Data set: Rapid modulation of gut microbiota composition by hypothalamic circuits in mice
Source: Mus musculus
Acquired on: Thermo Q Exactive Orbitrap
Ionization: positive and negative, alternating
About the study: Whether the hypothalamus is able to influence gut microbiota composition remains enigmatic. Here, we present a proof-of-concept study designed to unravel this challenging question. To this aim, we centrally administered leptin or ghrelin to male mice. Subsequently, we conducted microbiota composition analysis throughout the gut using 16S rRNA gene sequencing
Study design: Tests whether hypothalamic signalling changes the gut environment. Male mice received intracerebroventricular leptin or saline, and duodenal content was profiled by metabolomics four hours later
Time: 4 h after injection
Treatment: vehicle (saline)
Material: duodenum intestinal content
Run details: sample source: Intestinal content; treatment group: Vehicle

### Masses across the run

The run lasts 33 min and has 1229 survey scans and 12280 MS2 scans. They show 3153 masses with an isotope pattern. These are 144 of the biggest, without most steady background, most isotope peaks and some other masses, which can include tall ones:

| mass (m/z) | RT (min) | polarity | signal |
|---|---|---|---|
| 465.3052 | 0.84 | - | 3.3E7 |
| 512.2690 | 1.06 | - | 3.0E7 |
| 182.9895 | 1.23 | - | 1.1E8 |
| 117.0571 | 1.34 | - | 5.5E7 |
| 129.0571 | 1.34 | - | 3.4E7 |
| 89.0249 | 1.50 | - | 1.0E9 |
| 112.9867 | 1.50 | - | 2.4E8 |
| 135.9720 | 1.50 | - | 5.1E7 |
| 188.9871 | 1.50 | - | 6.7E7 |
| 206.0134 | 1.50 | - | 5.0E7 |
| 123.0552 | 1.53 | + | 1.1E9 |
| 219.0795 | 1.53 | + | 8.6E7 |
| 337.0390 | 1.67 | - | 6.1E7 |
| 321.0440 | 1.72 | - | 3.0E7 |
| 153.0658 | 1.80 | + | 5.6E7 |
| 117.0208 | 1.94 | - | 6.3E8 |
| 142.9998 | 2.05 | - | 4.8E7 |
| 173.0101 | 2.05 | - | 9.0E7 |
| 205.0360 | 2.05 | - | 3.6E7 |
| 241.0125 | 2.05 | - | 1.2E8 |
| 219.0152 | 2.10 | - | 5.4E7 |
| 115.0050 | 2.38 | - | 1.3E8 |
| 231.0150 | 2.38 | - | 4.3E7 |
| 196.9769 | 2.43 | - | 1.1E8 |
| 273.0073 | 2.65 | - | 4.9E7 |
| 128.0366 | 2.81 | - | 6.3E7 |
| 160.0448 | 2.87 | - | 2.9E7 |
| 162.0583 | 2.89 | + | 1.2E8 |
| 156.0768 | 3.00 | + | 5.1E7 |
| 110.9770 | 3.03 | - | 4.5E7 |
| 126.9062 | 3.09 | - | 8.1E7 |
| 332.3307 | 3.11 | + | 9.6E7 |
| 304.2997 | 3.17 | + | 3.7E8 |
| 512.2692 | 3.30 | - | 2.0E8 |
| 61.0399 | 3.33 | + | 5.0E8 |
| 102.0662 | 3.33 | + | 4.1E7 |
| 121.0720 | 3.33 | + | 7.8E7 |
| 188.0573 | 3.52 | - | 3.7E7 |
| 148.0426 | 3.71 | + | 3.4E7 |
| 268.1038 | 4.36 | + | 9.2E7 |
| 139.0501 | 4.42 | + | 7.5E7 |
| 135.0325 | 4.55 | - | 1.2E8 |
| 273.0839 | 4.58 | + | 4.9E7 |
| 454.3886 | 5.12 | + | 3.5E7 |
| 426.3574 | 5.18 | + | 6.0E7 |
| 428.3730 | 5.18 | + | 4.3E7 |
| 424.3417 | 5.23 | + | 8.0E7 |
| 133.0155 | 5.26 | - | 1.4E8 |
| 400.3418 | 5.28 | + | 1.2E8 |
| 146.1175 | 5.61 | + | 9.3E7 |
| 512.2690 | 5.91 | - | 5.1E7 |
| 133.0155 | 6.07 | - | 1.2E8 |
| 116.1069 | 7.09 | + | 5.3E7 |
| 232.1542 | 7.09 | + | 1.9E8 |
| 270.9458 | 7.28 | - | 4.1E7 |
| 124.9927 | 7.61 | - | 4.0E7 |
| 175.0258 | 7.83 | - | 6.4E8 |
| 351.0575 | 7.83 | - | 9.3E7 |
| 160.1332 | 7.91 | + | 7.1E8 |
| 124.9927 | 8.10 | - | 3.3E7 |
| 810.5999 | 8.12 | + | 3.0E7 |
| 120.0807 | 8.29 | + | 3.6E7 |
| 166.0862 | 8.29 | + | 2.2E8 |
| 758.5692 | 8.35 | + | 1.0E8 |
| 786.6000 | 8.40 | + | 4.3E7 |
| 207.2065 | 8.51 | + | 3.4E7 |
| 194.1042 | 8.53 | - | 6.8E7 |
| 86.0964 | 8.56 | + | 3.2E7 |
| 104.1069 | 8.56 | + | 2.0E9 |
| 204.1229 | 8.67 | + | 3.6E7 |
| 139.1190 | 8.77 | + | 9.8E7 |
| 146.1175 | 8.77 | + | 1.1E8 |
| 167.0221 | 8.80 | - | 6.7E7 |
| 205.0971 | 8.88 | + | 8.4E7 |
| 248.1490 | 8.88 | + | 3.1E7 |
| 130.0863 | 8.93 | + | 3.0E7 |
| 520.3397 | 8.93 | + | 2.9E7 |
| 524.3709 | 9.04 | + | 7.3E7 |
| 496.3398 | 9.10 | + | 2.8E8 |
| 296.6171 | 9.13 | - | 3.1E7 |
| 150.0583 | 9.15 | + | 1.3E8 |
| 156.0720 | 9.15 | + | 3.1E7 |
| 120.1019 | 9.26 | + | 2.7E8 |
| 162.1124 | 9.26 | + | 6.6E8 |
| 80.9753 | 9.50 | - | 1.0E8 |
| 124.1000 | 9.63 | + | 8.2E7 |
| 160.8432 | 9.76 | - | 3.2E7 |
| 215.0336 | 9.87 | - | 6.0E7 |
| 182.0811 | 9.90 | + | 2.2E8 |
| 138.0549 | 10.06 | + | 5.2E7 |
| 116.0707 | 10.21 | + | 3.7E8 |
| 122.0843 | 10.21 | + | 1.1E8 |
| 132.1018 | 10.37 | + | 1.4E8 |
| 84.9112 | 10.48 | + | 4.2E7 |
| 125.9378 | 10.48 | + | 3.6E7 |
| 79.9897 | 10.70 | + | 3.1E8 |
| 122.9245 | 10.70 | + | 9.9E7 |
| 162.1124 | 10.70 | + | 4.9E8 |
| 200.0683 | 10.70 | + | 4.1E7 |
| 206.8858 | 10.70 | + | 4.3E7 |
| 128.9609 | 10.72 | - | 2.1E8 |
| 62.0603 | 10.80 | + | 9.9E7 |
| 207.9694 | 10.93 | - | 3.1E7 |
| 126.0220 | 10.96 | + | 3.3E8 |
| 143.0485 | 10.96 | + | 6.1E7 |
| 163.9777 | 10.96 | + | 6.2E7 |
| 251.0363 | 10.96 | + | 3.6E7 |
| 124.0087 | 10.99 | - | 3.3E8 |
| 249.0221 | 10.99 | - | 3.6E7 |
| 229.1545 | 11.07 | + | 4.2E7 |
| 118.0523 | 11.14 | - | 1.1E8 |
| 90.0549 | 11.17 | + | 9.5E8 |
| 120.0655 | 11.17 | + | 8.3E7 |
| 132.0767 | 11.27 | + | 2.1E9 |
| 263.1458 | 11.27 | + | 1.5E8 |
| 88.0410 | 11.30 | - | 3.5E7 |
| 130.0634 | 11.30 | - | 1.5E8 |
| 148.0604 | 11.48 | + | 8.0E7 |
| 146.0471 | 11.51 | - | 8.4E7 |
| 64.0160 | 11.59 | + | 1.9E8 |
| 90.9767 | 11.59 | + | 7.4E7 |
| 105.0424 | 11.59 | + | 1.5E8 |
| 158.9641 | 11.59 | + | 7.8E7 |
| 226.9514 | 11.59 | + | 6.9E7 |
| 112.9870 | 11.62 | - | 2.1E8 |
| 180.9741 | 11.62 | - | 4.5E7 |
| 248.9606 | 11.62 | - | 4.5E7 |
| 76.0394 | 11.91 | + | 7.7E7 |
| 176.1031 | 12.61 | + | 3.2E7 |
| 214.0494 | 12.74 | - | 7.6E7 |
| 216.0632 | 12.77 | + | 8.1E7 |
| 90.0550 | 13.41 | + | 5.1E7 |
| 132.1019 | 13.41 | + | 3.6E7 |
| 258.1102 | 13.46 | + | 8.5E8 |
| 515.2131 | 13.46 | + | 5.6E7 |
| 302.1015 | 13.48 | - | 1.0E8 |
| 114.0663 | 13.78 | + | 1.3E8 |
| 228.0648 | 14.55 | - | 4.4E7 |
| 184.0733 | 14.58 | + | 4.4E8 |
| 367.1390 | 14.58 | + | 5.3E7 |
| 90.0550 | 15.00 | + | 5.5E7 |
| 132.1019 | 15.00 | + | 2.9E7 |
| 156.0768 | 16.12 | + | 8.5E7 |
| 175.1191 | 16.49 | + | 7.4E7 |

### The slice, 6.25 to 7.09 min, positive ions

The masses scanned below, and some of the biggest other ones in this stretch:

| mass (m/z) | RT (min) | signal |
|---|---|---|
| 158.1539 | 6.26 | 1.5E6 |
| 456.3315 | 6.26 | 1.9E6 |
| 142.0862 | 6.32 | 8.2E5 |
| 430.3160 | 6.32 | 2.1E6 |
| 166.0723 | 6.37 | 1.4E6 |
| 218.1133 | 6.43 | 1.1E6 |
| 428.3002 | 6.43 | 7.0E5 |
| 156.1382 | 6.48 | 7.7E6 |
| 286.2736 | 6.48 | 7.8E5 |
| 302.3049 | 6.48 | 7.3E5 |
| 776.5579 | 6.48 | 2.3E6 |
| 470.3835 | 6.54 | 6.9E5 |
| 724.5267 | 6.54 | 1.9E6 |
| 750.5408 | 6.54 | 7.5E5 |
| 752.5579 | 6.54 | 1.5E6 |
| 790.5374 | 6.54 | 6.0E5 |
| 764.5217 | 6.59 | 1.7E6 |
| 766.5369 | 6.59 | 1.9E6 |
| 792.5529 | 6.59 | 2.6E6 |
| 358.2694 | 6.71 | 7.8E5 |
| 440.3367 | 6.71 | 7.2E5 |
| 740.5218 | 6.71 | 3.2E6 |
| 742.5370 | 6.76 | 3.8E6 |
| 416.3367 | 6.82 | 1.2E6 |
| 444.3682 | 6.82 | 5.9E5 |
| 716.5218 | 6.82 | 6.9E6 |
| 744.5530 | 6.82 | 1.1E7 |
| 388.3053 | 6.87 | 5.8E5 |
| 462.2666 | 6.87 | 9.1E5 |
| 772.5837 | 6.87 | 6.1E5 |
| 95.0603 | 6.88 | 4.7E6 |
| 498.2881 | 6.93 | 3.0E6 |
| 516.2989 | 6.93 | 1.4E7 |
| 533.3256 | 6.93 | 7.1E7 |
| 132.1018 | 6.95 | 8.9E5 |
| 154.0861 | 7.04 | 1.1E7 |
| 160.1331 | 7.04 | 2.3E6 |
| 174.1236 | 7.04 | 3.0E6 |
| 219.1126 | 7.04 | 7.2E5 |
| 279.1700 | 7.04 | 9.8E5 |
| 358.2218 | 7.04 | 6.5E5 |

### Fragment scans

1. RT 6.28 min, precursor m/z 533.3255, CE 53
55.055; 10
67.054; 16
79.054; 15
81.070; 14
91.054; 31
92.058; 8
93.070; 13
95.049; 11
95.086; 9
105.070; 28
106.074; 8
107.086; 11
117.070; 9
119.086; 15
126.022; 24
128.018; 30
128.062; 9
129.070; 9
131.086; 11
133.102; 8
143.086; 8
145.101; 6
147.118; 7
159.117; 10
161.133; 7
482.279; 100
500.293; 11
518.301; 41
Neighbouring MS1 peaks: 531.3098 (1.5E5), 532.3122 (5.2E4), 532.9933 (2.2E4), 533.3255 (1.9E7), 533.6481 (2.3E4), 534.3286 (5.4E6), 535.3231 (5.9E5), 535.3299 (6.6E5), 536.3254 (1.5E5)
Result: Best ion formula, uncertain: C26H49N2O7S+. (p = 0.53).
Peaks: 55.055 C4H7+; 67.054 C5H7+; 79.054 C6H7+; 81.070 C6H9+; 91.054 C7H7+; 93.070 C7H9+; 95.049 C6H7O+; 95.086 C7H11+; 105.070 C8H9+; 107.086 C8H11+; 117.070 C9H9+; 119.086 C9H11+; 126.022 C2H8NO3S+; 129.070 C10H9+; 131.086 C10H11+; 133.102 C10H13+; 143.086 C11H11+; 145.101 C11H13+; 147.118 C11H15+; 159.117 C12H15+; 161.133 C12H17+; 500.293 C25H44N2O6S+•; 518.301 C25H46N2O7S+•

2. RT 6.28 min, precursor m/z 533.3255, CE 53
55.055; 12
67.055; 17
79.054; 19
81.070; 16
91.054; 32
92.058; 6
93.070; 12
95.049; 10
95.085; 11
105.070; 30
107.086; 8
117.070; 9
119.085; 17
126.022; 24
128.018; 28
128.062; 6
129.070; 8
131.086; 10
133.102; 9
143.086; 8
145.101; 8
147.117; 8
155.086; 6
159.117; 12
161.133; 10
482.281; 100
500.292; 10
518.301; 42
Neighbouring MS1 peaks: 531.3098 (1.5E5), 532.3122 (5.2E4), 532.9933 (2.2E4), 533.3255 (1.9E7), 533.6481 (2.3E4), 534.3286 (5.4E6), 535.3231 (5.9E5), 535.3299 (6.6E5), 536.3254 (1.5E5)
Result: [M+NH4]+ of C26H45NO7S; a weak lead is Taurocholic acid, CC(CCC(=O)NCCS(=O)(=O)O)C1CCC2C3C(O)CC4CC(O)CCC4(C)C3CC(O)C12C or something close to it. (p = 0.53).
Peaks: 55.055 C4H7+; 67.055 C5H7+; 79.054 C6H7+; 81.070 C6H9+; 91.054 C7H7+; 93.070 C7H9+; 95.049 C6H7O+; 95.085 C7H11+; 105.070 C8H9+; 107.086 C8H11+; 117.070 C9H9+; 119.085 C9H11+; 126.022 C2H8NO3S+; 129.070 C10H9+; 131.086 C10H11+; 133.102 C10H13+; 143.086 C11H11+; 145.101 C11H13+; 147.117 C11H15+; 155.086 C12H11+; 159.117 C12H15+; 161.133 C12H17+; 482.281 C25H42N2O5S+•; 500.292 C25H44N2O6S+•

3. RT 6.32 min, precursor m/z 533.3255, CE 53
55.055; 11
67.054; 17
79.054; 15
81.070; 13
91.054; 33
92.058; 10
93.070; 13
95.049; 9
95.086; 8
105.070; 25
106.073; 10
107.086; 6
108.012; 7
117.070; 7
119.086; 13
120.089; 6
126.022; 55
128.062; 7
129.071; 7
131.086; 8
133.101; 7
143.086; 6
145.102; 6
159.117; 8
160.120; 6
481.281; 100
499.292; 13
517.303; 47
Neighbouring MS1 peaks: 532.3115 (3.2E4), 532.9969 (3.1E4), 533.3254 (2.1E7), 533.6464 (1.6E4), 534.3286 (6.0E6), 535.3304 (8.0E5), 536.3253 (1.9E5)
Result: Best ion formula, uncertain: C26H49N2O7S+. (p = 0.71).
Peaks: 55.055 C4H7+; 67.054 C5H7+; 79.054 C6H7+; 81.070 C6H9+; 91.054 C7H7+; 93.070 C7H9+; 95.049 C6H7O+; 95.086 C7H11+; 105.070 C8H9+; 107.086 C8H11+; 108.012 C2H6NO2S+; 117.070 C9H9+; 119.086 C9H11+; 126.022 C2H8NO3S+; 129.071 C10H9+; 131.086 C10H11+; 133.101 C10H13+; 143.086 C11H11+; 145.102 C11H13+; 159.117 C12H15+

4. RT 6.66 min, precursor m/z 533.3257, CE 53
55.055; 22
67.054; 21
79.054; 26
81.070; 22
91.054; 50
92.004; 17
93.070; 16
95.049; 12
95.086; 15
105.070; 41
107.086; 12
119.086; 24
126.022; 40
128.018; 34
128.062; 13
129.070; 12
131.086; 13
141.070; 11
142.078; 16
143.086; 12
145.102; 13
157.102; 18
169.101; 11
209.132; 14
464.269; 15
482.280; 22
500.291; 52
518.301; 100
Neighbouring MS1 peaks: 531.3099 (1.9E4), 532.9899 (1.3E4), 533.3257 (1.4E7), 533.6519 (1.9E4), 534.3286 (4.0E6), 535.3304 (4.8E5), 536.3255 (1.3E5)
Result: [M+NH4]+ of C26H45NO7S; a weak lead is Taurocholic acid, CC(CCC(=O)NCCS(=O)(=O)O)C1CCC2C3C(O)CC4CC(O)CCC4(C)C3CC(O)C12C or something close to it. (p = 0.52).
Peaks: 55.055 C4H7+; 67.054 C5H7+; 79.054 C6H7+; 81.070 C6H9+; 91.054 C7H7+; 93.070 C7H9+; 95.049 C6H7O+; 95.086 C7H11+; 105.070 C8H9+; 107.086 C8H11+; 119.086 C9H11+; 126.022 C2H8NO3S+; 128.062 C10H8+•; 129.070 C10H9+; 131.086 C10H11+; 141.070 C11H9+; 142.078 C11H10+•; 143.086 C11H11+; 145.102 C11H13+; 157.102 C12H13+; 169.101 C13H13+; 464.269 C22H42NO7S+ (C4H7N lost); 500.291 C25H44N2O6S+•; 518.301 C25H46N2O7S+•

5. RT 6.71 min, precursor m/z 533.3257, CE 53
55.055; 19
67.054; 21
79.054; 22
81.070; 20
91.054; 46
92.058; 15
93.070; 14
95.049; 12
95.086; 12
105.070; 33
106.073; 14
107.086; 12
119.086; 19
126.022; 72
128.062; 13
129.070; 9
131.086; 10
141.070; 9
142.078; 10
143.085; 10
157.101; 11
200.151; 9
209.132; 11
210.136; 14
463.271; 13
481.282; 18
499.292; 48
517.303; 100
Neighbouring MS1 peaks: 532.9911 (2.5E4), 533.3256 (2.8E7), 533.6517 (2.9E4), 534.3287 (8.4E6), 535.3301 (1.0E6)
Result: Best ion formula, uncertain: C26H49N2O7S+. (p = 0.71).
Peaks: 55.055 C4H7+; 67.054 C5H7+; 79.054 C6H7+; 81.070 C6H9+; 91.054 C7H7+; 93.070 C7H9+; 95.049 C6H7O+; 95.086 C7H11+; 105.070 C8H9+; 107.086 C8H11+; 119.086 C9H11+; 126.022 C2H8NO3S+; 128.062 C10H8+•; 129.070 C10H9+; 131.086 C10H11+; 141.070 C11H9+; 157.101 C12H13+; 210.136 C11H18N2O2+•

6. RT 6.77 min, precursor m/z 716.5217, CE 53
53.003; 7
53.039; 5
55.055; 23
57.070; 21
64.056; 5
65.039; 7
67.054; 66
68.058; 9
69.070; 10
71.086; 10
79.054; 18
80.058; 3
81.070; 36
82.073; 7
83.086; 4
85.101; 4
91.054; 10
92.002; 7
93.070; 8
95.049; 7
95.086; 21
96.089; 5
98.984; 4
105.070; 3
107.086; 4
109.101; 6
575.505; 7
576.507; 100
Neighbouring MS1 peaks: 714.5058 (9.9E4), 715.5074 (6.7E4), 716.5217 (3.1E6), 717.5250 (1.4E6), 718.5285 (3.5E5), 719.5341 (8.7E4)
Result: Best ion formula, uncertain: C39H75NO8P+. (p = 0.80).
Peaks: 53.003 C3HO+; 53.039 C4H5+; 55.055 C4H7+; 57.070 C4H9+; 65.039 C5H5+; 67.054 C5H7+; 69.070 C5H9+; 71.086 C5H11+; 79.054 C6H7+; 81.070 C6H9+; 83.086 C6H11+; 85.101 C6H13+; 91.054 C7H7+; 93.070 C7H9+; 95.049 C6H7O+; 95.086 C7H11+; 109.101 C8H13+; 575.505 C37H67O4+

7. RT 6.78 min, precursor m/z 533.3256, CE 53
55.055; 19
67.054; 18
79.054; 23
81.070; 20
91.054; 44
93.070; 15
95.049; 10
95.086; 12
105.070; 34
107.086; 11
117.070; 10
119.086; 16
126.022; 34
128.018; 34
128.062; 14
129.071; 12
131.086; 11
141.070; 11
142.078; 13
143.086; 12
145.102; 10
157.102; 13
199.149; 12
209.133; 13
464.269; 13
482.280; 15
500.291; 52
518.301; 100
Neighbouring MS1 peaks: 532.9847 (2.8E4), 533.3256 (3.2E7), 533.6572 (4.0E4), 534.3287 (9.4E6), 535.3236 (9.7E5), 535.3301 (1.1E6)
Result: [M+NH4]+ of C26H45NO7S; a weak lead is Taurocholic acid, CC(CCC(=O)NCCS(=O)(=O)O)C1CCC2C3C(O)CC4CC(O)CCC4(C)C3CC(O)C12C or something close to it. (p = 0.52).
Peaks: 55.055 C4H7+; 67.054 C5H7+; 79.054 C6H7+; 81.070 C6H9+; 91.054 C7H7+; 93.070 C7H9+; 95.049 C6H7O+; 95.086 C7H11+; 105.070 C8H9+; 107.086 C8H11+; 117.070 C9H9+; 119.086 C9H11+; 126.022 C2H8NO3S+; 128.062 C10H8+•; 129.071 C10H9+; 131.086 C10H11+; 141.070 C11H9+; 142.078 C11H10+•; 143.086 C11H11+; 145.102 C11H13+; 157.102 C12H13+; 199.149 C15H19+; 464.269 C22H42NO7S+ (C4H7N lost); 500.291 C25H44N2O6S+•; 518.301 C25H46N2O7S+•

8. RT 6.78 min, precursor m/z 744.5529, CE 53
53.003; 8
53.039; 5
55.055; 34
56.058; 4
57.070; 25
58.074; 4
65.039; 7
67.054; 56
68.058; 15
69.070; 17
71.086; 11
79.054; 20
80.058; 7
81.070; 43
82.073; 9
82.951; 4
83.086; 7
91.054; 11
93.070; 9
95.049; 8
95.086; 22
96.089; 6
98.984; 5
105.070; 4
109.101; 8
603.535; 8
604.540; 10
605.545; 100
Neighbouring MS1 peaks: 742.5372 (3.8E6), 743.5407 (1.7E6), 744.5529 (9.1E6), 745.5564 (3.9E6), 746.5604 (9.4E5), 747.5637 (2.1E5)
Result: Composition C41H79NO8P+; not identified further. (p = 0.92). Likely class: Glycerophospholipids.
Peaks: 53.003 C3HO+; 53.039 C4H5+; 55.055 C4H7+; 57.070 C4H9+; 65.039 C5H5+; 67.054 C5H7+; 69.070 C5H9+; 71.086 C5H11+; 79.054 C6H7+; 81.070 C6H9+; 83.086 C6H11+; 91.054 C7H7+; 93.070 C7H9+; 95.049 C6H7O+; 95.086 C7H11+; 98.984 H4O4P+; 109.101 C8H13+; 603.535 C39H71O4+

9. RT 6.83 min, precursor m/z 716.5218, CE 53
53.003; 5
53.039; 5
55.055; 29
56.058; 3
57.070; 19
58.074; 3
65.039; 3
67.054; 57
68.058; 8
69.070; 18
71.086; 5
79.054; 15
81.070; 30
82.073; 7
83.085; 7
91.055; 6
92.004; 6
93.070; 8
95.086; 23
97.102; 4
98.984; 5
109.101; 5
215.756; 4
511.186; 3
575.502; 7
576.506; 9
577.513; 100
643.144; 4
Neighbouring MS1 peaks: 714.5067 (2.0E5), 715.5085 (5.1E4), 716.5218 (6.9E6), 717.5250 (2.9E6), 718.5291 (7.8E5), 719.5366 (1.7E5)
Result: Best ion formula, uncertain: C39H75NO8P+. (p = 0.75).
Peaks: 53.003 C3HO+; 53.039 C4H5+; 55.055 C4H7+; 57.070 C4H9+; 67.054 C5H7+; 69.070 C5H9+; 71.086 C5H11+; 79.054 C6H7+; 81.070 C6H9+; 83.085 C6H11+; 91.055 C7H7+; 93.070 C7H9+; 95.086 C7H11+; 97.102 C7H13+; 98.984 H4O4P+; 109.101 C8H13+; 575.502 C37H67O4+

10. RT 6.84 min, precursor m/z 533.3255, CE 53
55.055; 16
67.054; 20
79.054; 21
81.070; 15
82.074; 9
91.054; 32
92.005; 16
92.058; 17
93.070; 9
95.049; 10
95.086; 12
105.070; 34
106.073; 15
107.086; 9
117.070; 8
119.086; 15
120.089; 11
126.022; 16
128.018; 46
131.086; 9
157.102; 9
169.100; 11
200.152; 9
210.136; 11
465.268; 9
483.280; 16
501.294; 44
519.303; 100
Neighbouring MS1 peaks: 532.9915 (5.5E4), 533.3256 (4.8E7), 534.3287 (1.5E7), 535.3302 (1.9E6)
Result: Composition C26H49N2O7S+; not identified further. This ion alone may not settle the call. (p = 0.93).
Peaks: 55.055 C4H7+; 67.054 C5H7+; 79.054 C6H7+; 81.070 C6H9+; 91.054 C7H7+; 93.070 C7H9+; 95.049 C6H7O+; 95.086 C7H11+; 105.070 C8H9+; 107.086 C8H11+; 117.070 C9H9+; 119.086 C9H11+; 126.022 C2H8NO3S+; 131.086 C10H11+; 157.102 C12H13+; 169.100 C13H13+; 210.136 C11H18N2O2+•

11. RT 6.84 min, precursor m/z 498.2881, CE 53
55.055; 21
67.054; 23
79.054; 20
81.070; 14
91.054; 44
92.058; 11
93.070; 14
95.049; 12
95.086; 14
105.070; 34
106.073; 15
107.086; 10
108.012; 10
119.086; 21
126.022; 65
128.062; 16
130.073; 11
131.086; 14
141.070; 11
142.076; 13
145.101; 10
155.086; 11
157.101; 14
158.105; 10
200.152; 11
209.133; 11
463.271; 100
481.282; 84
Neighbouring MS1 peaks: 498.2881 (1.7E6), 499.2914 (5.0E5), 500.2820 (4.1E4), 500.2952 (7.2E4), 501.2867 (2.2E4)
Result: This mass peaks at the same time as that of scan 2, and together they fit one molecule, C26H45NO7S, as [M+NH4]+ there and [M+H-H2O]+ here. The ion is then C26H44NO6S+.
Peaks: 55.055 C4H7+; 67.054 C5H7+; 79.054 C6H7+; 81.070 C6H9+; 91.054 C7H7+; 93.070 C7H9+; 95.049 C6H7O+; 95.086 C7H11+; 105.070 C8H9+; 107.086 C8H11+; 108.012 C2H6NO2S+; 119.086 C9H11+; 126.022 C2H8NO3S+; 128.062 C10H8+•; 131.086 C10H11+; 141.070 C11H9+; 145.101 C11H13+; 155.086 C12H11+; 157.101 C12H13+; 209.133 C16H17+

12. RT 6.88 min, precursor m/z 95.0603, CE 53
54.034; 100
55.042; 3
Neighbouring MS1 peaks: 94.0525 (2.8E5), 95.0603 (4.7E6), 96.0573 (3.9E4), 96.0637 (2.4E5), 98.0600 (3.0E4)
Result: Composition C5H7N2+; not identified further. (p = 1.00).
Peaks: 54.034 C3H4N+ (C2H3N lost)

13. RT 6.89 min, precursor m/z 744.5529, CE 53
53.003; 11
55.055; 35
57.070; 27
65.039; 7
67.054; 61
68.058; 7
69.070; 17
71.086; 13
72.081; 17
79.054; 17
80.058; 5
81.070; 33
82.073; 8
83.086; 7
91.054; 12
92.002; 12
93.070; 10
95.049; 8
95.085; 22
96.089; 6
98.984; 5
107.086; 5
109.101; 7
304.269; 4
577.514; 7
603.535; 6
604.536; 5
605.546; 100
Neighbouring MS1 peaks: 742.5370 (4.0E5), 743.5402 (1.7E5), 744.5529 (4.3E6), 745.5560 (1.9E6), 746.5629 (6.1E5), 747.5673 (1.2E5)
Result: Composition C41H79NO8P+; not identified further. (p = 0.92). Likely class: Glycerophospholipids.
Peaks: 53.003 C3HO+; 55.055 C4H7+; 57.070 C4H9+; 65.039 C5H5+; 67.054 C5H7+; 69.070 C5H9+; 71.086 C5H11+; 72.081 C4H10N+; 79.054 C6H7+; 81.070 C6H9+; 83.086 C6H11+; 91.054 C7H7+; 93.070 C7H9+; 95.049 C6H7O+; 95.085 C7H11+; 98.984 H4O4P+; 107.086 C8H11+; 109.101 C8H13+; 603.535 C39H71O4+

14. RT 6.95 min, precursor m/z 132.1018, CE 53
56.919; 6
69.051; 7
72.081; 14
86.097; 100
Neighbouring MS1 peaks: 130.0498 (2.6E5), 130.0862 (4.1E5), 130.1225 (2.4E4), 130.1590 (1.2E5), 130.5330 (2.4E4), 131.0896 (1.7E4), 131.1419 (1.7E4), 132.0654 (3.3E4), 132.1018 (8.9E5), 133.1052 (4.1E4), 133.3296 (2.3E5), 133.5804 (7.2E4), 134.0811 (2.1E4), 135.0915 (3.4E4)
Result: Likely formula C6H13NO2 ([M+H]+, ion C6H14NO2+). (p = 0.85). Likely class: Carboxylic acids and derivatives.
Peaks: 72.081 C4H10N+ (C2H4O2 lost); 86.097 C5H12N+ (CH2O2 lost)
Chance of each structure for C6H13NO2 [M+H]+: Isoleucine, CCC(C)C(N)C(=O)O: 0.27; Leucine, CC(C)CC(N)C(=O)O: 0.05; something else: 0.68

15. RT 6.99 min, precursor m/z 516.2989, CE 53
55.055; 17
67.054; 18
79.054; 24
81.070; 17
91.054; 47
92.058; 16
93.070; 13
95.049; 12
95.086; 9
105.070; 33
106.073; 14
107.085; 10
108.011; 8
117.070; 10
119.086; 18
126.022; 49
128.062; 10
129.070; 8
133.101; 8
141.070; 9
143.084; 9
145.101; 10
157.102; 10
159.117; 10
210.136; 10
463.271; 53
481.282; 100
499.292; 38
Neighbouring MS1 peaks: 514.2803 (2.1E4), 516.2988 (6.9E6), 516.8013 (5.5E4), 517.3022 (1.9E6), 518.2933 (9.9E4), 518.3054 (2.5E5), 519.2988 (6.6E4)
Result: This mass peaks at the same time as that of scan 2, and the two masses fit one molecule, C26H45NO7S, as [M+NH4]+ there and [M+H]+ here. So this ion is probably C26H46NO7S+.
Peaks: 55.055 C4H7+; 67.054 C5H7+; 79.054 C6H7+; 81.070 C6H9+; 91.054 C7H7+; 93.070 C7H9+; 95.049 C6H7O+; 95.086 C7H11+; 105.070 C8H9+; 107.085 C8H11+; 108.011 C2H6NO2S+; 117.070 C9H9+; 119.086 C9H11+; 126.022 C2H8NO3S+; 129.070 C10H9+; 133.101 C10H13+; 141.070 C11H9+; 145.101 C11H13+; 157.102 C12H13+; 159.117 C12H15+

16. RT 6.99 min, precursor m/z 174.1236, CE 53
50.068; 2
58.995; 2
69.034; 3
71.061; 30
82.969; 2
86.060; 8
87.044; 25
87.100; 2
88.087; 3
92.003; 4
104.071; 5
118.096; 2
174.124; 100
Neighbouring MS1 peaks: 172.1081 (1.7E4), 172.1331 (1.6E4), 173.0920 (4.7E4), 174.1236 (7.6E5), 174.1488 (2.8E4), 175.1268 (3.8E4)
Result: Likely formula C7H15N3O2 ([M+H]+, ion C7H16N3O2+). (p = 0.90).
Peaks: 69.034 C4H5O+; 71.061 C3H7N2+; 86.060 C4H8NO+ (C3H8N2O lost); 87.044 C4H7O2+ (C3H9N3 lost); 88.087 C3H10N3+ (C4H6O2 lost); 104.071 C4H10NO2+ (C3H6N2 lost); 174.124 precursor
Chance of each structure for C7H15N3O2 [M+H]+: 4-[[amino(dimethylamino)methylidene]amino]butanoic acid, CN(C)C(N)=NCCCC(=O)O: 0.13; something else: 0.87

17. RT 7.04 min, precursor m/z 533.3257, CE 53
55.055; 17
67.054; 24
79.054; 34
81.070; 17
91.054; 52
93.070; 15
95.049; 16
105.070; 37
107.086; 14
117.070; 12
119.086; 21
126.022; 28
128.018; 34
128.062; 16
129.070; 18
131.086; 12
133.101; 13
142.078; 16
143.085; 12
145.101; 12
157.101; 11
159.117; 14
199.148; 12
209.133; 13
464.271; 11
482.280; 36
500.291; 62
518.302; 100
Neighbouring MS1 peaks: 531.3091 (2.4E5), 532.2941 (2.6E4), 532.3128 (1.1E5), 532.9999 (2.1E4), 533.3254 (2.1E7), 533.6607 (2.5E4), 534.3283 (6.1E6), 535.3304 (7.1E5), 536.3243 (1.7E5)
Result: [M+NH4]+ of C26H45NO7S; a weak lead is Taurocholic acid, CC(CCC(=O)NCCS(=O)(=O)O)C1CCC2C3C(O)CC4CC(O)CCC4(C)C3CC(O)C12C or something close to it. (p = 0.52).
Peaks: 55.055 C4H7+; 67.054 C5H7+; 79.054 C6H7+; 81.070 C6H9+; 91.054 C7H7+; 93.070 C7H9+; 95.049 C6H7O+; 105.070 C8H9+; 107.086 C8H11+; 117.070 C9H9+; 119.086 C9H11+; 126.022 C2H8NO3S+; 128.062 C10H8+•; 129.070 C10H9+; 131.086 C10H11+; 133.101 C10H13+; 142.078 C11H10+•; 143.085 C11H11+; 145.101 C11H13+; 157.101 C12H13+; 159.117 C12H15+; 199.148 C15H19+; 464.271 C25H40N2O4S+•; 500.291 C25H44N2O6S+•; 518.302 C25H46N2O7S+•

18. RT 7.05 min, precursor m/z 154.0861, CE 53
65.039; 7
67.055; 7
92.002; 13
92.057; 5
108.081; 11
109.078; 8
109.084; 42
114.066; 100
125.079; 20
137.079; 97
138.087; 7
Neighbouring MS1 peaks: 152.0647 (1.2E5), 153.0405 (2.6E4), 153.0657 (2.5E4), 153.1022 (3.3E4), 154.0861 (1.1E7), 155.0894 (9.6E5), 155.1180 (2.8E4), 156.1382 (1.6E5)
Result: Composition C8H12NO2+; not identified further. This scan alone may not settle the call. Much of the strong signal is not assigned to this ion.

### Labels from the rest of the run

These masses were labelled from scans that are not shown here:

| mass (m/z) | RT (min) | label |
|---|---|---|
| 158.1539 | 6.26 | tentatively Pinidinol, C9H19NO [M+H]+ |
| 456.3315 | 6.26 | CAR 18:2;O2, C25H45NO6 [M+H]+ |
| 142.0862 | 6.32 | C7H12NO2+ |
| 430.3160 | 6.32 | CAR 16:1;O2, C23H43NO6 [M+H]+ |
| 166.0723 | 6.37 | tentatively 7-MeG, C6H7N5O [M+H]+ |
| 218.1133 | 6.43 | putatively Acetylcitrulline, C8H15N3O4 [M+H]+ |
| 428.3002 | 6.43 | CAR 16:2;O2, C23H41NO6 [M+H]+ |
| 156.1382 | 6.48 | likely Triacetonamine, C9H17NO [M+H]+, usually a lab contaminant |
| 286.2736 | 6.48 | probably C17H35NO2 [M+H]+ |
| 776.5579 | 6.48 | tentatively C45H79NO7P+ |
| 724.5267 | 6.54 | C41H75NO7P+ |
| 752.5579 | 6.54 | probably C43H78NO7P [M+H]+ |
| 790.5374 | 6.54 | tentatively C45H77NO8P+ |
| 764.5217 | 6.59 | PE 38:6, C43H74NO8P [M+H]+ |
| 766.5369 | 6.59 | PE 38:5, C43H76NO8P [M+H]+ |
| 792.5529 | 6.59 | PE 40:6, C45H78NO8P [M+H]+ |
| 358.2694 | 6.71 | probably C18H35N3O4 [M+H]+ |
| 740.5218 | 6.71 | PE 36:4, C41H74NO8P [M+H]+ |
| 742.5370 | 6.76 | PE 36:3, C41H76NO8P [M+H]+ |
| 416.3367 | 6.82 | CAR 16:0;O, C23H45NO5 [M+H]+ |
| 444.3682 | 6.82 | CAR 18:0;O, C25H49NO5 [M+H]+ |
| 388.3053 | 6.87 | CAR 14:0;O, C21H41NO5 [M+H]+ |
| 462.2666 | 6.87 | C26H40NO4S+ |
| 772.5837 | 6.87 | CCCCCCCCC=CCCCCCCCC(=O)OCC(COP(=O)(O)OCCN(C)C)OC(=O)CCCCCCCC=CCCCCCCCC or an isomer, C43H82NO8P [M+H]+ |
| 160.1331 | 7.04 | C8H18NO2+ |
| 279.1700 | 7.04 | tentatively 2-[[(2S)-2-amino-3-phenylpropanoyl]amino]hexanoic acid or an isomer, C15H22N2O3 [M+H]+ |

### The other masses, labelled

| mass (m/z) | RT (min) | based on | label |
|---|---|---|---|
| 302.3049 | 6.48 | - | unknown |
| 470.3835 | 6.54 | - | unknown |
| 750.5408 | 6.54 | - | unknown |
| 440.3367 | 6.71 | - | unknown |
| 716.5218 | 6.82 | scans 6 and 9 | tentatively C39H75NO8P+ |
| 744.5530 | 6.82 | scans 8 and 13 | C41H79NO8P+ |
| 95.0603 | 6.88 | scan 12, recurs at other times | C5H7N2+ (perhaps background, or a peak's tail) |
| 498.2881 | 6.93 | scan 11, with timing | probably [M+H-H2O]+ of the molecule that gives 533.3256 (tentatively Taurocholic acid or an isomer) |
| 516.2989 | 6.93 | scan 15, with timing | probably [M+H]+ of the molecule that gives 533.3256 (tentatively Taurocholic acid or an isomer) |
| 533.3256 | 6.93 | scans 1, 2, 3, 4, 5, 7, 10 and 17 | tentatively Taurocholic acid or an isomer, C26H45NO7S [M+NH4]+ |
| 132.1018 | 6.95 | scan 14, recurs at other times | probably C6H13NO2 [M+H]+ (perhaps background, or a peak's tail) |
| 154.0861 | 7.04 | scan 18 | probably C8H12NO2+ (the spectrum may be mixed) |
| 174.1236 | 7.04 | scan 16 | probably C7H15N3O2 [M+H]+ |
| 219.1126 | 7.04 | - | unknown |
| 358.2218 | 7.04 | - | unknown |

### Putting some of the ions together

- At 6.93 min, 3 masses probably come from one molecule, tentatively Taurocholic acid or an isomer (C26H45NO7S): 533.3256 [M+NH4]+, 516.2989 [M+H]+ and 498.2881 [M+H-H2O]+.